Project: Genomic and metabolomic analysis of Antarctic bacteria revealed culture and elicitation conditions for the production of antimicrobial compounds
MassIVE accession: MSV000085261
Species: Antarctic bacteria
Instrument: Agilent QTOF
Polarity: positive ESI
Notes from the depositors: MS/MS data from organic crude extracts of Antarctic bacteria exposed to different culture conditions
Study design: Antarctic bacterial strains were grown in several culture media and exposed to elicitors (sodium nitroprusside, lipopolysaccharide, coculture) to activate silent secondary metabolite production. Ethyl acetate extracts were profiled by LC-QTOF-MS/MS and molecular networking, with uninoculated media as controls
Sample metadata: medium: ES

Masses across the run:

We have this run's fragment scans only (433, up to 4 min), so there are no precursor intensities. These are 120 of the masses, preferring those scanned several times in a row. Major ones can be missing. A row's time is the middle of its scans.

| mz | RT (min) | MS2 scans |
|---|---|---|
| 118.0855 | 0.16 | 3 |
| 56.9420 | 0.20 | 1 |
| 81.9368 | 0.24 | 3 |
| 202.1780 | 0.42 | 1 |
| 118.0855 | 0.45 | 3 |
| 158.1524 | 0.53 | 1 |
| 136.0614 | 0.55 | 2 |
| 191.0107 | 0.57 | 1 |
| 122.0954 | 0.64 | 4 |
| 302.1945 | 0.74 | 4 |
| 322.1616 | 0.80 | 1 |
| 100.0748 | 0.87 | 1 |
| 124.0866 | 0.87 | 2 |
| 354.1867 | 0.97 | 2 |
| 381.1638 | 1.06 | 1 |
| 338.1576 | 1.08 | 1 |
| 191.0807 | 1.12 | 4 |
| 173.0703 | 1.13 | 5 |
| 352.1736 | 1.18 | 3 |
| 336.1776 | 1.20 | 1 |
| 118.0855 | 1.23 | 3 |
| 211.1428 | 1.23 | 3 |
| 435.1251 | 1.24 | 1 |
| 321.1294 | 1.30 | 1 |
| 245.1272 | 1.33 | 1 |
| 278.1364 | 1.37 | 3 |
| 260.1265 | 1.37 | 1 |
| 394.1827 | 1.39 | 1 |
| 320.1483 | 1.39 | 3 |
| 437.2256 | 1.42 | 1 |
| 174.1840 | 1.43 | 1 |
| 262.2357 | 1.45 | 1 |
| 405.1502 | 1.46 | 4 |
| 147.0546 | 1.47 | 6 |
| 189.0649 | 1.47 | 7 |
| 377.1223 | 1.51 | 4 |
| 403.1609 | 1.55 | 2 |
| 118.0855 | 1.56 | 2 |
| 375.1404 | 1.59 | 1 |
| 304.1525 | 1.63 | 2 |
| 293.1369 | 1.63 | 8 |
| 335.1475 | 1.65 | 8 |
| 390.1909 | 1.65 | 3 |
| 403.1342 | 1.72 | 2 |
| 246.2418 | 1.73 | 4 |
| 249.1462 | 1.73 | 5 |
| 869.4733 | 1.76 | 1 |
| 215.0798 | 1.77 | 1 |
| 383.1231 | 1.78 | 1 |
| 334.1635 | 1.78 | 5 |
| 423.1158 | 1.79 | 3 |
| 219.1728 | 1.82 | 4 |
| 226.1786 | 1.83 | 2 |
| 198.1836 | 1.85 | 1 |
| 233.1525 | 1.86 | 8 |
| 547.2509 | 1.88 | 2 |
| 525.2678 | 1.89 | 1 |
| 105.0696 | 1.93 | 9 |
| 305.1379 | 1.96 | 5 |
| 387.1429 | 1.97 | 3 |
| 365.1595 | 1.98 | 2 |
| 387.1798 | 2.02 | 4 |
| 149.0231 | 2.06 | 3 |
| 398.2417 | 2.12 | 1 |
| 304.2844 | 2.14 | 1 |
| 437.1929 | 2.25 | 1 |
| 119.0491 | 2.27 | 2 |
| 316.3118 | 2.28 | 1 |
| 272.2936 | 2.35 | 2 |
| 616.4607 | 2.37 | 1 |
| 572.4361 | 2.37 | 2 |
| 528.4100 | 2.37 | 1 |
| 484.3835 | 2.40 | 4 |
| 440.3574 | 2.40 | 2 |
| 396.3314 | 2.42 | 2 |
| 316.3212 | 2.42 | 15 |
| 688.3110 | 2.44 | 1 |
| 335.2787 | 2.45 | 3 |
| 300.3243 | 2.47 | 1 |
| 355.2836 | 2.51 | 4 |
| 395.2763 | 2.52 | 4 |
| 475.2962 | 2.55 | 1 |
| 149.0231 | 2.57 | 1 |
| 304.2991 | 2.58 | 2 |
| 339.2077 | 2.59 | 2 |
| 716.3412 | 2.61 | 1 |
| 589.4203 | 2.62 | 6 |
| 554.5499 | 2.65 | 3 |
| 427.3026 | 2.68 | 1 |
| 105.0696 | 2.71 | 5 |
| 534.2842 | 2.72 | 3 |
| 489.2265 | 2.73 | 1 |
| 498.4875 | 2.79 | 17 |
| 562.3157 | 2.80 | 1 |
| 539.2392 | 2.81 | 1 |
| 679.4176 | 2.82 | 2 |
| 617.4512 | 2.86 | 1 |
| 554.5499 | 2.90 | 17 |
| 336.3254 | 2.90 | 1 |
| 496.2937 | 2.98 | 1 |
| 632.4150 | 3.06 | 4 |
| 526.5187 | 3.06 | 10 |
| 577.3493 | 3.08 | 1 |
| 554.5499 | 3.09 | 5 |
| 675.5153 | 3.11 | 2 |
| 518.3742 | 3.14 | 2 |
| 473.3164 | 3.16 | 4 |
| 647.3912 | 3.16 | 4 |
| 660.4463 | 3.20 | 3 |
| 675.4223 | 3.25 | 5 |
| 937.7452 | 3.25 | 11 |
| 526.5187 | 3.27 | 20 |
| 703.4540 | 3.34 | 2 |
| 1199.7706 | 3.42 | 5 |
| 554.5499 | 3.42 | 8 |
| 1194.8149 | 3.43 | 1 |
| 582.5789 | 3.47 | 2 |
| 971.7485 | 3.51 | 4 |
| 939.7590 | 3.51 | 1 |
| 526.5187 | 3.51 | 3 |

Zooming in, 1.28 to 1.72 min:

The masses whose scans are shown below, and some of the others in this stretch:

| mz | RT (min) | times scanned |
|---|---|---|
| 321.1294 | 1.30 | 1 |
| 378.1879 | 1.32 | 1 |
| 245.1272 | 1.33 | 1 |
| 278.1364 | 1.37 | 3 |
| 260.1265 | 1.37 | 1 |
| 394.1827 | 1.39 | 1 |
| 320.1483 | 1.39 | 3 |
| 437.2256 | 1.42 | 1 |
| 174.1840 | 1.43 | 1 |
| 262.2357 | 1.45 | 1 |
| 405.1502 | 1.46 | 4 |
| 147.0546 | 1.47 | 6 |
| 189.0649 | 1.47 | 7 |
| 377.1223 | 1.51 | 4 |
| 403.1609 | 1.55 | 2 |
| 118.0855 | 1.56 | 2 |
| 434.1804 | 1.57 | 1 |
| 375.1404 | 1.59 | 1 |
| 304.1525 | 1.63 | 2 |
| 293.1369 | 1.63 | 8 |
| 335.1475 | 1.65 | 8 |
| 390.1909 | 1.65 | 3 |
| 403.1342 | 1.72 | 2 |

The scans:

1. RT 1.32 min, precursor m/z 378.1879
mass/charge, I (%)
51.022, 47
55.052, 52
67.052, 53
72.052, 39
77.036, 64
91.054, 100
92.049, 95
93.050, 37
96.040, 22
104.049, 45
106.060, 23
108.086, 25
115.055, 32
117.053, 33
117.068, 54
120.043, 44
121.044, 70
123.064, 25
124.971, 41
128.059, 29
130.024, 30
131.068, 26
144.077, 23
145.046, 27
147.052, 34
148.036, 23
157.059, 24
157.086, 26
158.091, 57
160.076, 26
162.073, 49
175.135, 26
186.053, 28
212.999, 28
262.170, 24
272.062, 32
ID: Fragments with one fitting formula: 117.053 C5H9O3+, 115.055 C9H7+, 91.054 C7H7+. Commonly read as 91.054 (benzyl or tropylium), though other structures fit.

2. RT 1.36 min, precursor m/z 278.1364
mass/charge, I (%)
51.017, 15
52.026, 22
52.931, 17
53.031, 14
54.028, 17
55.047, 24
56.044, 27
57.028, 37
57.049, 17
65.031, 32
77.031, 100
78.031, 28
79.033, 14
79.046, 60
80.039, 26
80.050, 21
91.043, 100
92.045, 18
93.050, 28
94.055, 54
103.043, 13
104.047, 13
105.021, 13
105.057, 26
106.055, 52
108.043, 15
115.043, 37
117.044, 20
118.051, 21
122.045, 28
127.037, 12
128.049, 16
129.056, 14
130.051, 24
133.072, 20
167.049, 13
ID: Best ion formula, uncertain: C15H20NO4+. This scan alone may not settle the call. Some main peaks are unassigned, so the spectrum may be mixed.

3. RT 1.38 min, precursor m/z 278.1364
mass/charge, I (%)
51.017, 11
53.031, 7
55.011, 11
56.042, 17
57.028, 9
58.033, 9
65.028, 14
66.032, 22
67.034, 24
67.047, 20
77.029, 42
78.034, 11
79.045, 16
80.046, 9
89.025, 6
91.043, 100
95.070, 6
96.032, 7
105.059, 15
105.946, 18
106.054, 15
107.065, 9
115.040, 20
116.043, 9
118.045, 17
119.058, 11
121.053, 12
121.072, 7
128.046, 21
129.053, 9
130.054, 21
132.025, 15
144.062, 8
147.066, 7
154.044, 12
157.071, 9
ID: Best ion formula, uncertain: C15H20NO4+. This scan alone may not settle the call. Some main peaks are unassigned, so the spectrum may be mixed.

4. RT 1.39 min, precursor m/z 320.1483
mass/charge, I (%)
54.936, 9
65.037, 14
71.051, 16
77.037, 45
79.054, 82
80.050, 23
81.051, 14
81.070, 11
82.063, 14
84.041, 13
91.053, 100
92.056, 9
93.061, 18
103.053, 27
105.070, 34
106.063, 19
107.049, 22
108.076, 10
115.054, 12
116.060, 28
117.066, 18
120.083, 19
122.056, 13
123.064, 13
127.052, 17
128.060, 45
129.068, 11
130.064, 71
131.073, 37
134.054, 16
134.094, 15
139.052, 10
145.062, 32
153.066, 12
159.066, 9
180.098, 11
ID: Likely formula C17H21NO5 ([M+H]+, ion C17H22NO5+). This scan alone may not settle the call. Estimated probability 0.73.
Annotated peaks: 159.066 = C7H11O4+; 139.052 = C11H7+; 134.094 = C9H12N+; 130.064 = C9H8N+; 129.068 = C10H9+; 123.064 = C4H11O4+; 115.054 = C9H7+; 107.049 = C7H7O+; 105.070 = C8H9+; 103.053 = C8H7+; 91.053 = C7H7+; 81.070 = C6H9+; 80.050 = C5H6N+; 79.054 = C6H7+; 77.037 = C6H5+; 65.037 = C5H5+

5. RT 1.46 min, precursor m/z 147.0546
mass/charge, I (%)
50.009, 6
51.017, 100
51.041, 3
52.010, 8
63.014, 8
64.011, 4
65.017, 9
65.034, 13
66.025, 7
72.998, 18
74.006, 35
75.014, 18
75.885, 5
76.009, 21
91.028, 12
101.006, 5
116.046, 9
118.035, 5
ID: Composition C8H7N2O+; not identified further. This scan alone may not settle the call. Some main peaks are unassigned, so the spectrum may be mixed.

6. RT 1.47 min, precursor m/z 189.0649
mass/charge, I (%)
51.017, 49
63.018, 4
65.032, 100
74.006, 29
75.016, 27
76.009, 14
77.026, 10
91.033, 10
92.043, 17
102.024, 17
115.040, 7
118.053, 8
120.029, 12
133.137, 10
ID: Composition C10H9N2O2+; not identified further. This scan alone may not settle the call. Some main peaks are unassigned, so the spectrum may be mixed.

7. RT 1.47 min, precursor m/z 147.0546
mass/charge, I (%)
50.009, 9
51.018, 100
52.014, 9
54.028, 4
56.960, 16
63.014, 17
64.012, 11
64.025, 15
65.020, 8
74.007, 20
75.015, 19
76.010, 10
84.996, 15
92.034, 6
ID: Composition C8H7N2O+; not identified further. This scan alone may not settle the call. Some main peaks are unassigned, so the spectrum may be mixed.

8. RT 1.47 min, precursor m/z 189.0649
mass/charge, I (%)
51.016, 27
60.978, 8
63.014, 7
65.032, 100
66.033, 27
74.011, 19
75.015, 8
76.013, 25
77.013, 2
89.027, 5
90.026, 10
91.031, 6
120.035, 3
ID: Composition C10H9N2O2+; not identified further. This scan alone may not settle the call. Some main peaks are unassigned, so the spectrum may be mixed.

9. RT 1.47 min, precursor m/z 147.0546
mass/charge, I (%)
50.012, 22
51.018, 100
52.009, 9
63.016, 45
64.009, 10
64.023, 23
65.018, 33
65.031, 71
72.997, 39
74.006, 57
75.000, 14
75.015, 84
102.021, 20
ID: Composition C8H7N2O+; not identified further. This scan alone may not settle the call. Some main peaks are unassigned, so the spectrum may be mixed.

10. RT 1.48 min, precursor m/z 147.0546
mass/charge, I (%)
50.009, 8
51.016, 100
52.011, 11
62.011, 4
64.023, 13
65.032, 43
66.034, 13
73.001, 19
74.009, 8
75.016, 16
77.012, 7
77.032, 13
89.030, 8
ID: Best ion formula, uncertain: C8H7N2O+. This scan alone may not settle the call. Some main peaks are unassigned, so the spectrum may be mixed.

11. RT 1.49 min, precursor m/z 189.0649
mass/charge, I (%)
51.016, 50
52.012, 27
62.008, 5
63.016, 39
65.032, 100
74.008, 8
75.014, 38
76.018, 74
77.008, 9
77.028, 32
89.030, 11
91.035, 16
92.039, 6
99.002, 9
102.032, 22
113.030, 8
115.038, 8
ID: Composition C10H9N2O2+; not identified further. This scan alone may not settle the call. Some main peaks are unassigned, so the spectrum may be mixed.

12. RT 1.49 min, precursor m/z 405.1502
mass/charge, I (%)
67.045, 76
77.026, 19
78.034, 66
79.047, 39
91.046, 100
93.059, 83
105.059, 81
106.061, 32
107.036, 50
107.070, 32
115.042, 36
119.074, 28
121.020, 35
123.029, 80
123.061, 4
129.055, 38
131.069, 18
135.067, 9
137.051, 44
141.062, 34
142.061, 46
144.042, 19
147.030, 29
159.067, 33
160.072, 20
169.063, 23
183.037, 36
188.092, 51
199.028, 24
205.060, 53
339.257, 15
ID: Fragments with one fitting formula: 107.070 C4H11O3+, 78.034 C5H4N+.

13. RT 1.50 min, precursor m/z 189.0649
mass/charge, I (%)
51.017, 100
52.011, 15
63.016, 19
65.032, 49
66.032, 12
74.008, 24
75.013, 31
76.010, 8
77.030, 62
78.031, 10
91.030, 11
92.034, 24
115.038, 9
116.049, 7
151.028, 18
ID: Composition C10H9N2O2+; not identified further. This scan alone may not settle the call. Some main peaks are unassigned, so the spectrum may be mixed.

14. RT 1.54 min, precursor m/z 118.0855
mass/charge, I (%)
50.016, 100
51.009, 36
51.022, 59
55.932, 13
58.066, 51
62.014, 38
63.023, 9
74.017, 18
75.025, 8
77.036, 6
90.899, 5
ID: Best ion formula, uncertain: C5H12NO2+. Estimated probability 0.67.
Annotated peaks: 58.066 = C3H8N+ (C2H4O2 lost); 51.022 = C4H3+

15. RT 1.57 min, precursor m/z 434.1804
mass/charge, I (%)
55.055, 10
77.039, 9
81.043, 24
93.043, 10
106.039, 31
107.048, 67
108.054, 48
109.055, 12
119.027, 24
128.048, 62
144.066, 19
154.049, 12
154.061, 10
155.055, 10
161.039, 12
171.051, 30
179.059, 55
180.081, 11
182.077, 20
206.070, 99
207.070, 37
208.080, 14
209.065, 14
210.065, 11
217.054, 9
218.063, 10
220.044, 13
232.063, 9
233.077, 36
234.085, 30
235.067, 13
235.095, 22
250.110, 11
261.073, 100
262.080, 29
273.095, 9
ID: Fragments with one fitting formula: 77.039 C6H5+, 55.055 C4H7+.

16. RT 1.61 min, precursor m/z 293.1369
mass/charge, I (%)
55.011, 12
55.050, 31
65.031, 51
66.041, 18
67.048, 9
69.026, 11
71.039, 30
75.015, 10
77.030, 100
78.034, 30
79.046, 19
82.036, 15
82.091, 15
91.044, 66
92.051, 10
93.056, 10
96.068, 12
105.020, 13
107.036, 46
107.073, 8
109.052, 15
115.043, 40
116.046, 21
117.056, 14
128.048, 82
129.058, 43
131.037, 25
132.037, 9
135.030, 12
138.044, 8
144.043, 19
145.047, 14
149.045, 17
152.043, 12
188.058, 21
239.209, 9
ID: Best ion formula, uncertain: C16H21O5+. This scan alone may not settle the call. Some main peaks are unassigned, so the spectrum may be mixed.

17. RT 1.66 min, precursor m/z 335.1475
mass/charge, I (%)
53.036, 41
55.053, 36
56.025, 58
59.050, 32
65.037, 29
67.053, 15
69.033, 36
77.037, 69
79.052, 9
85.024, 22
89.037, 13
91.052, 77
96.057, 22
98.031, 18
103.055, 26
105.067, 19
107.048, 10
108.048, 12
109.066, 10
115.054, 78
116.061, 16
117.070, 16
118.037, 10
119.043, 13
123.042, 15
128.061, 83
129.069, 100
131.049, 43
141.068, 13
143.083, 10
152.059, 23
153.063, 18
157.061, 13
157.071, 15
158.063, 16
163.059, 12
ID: Best ion formula, uncertain: C18H23O6+. Estimated probability 0.81.
Annotated peaks: 163.059 = C6H11O5+; 131.049 = C9H7O+; 129.069 = C10H9+; 123.042 = C7H7O2+; 117.070 = C9H9+; 115.054 = C9H7+; 109.066 = C7H9O+; 107.048 = C7H7O+; 103.055 = C8H7+; 91.052 = C7H7+; 89.037 = C7H5+; 77.037 = C6H5+; 69.033 = C4H5O+; 67.053 = C5H7+; 65.037 = C5H5+; 59.050 = C3H7O+; 55.053 = C4H7+

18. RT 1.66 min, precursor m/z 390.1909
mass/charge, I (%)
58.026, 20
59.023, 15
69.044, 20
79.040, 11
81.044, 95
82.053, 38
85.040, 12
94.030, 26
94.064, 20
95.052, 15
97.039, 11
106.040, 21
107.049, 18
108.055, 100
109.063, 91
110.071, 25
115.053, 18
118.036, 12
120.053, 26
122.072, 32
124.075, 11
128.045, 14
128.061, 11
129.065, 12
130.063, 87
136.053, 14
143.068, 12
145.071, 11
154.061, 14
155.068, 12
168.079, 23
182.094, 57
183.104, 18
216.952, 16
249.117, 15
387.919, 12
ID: [M+H]+ of C22H23N5O2, probably Roquefortine C, C=CC(C)(C)C12Cc3c(O)nc(Cc4c[nH]cn4)c(=O)n3C1Nc1ccccc12. Estimated probability 0.76.
Annotated peaks: 182.094 = C13H12N+; 168.079 = C12H10N+; 154.061 = C6H8N3O2+; 145.071 = C4H9N4O2+; 129.065 = C5H9N2O2+; 128.045 = C4H6N3O2+; 124.075 = C7H10NO+; 115.053 = C9H7+; 110.071 = C5H8N3+; 108.055 = C5H6N3+; 107.049 = C7H7O+; 106.040 = C5H4N3+; 97.039 = C4H5N2O+; 94.064 = C6H8N+; 94.030 = C5H4NO+; 85.040 = C3H5N2O+; 81.044 = C4H5N2+ (*Cc1c[nH]cn1); 69.044 = C3H5N2+
Candidates for C22H23N5O2 [M+H]+, with the chance of each: 0.76 Roquefortine C, C=CC(C)(C)C12Cc3c(O)nc(Cc4c[nH]cn4)c(=O)n3C1Nc1ccccc12; 0.24 not listed

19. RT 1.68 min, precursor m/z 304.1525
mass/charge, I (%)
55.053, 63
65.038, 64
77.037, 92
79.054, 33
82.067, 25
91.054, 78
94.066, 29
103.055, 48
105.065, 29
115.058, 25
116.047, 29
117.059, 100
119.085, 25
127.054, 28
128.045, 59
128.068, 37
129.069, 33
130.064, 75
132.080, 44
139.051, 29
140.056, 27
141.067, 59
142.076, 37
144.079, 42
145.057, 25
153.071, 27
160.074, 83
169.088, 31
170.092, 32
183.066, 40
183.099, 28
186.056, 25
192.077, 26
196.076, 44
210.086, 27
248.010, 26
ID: Best ion formula, uncertain: C17H22NO4+. Estimated probability 0.58.
Annotated peaks: 186.056 = C11H8NO2+; 183.099 = C10H15O3+; 183.066 = C9H11O4+; 160.074 = C10H10NO+; 153.071 = C12H9+; 144.079 = C10H10N+; 132.080 = C9H10N+; 130.064 = C9H8N+; 129.069 = C10H9+; 127.054 = C10H7+; 119.085 = C9H11+; 103.055 = C8H7+; 94.066 = C6H8N+; 91.054 = C7H7+; 79.054 = C6H7+; 77.037 = C6H5+; 65.038 = C5H5+; 55.053 = C4H7+

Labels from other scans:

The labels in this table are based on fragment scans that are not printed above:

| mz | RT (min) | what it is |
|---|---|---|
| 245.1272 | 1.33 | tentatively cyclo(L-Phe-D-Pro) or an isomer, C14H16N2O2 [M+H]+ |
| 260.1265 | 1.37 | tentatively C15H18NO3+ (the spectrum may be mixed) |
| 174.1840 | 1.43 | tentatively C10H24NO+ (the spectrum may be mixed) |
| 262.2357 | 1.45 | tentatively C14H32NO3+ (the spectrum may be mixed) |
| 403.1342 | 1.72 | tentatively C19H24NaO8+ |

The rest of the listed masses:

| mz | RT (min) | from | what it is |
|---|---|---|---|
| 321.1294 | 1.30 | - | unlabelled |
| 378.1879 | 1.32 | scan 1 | unlabelled |
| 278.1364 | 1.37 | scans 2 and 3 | tentatively C15H20NO4+ (the spectrum may be mixed) |
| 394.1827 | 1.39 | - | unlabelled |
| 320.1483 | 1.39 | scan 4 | probably C17H21NO5 [M+H]+ |
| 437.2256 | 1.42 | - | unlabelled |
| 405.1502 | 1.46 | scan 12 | unlabelled |
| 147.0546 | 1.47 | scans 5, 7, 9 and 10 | probably C8H7N2O+ (the spectrum may be mixed) |
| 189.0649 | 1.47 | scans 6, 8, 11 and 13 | probably C10H9N2O2+ (the spectrum may be mixed) |
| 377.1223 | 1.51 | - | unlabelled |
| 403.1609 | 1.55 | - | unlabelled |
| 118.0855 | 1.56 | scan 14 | tentatively C5H12NO2+ |
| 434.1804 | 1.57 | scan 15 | unlabelled |
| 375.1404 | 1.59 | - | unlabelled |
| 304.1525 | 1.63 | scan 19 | tentatively C17H22NO4+ |
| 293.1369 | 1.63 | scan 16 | tentatively C16H21O5+ (the spectrum may be mixed) |
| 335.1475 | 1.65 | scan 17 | tentatively C18H23O6+ |
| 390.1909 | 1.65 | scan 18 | likely Roquefortine C, C22H23N5O2 [M+H]+ |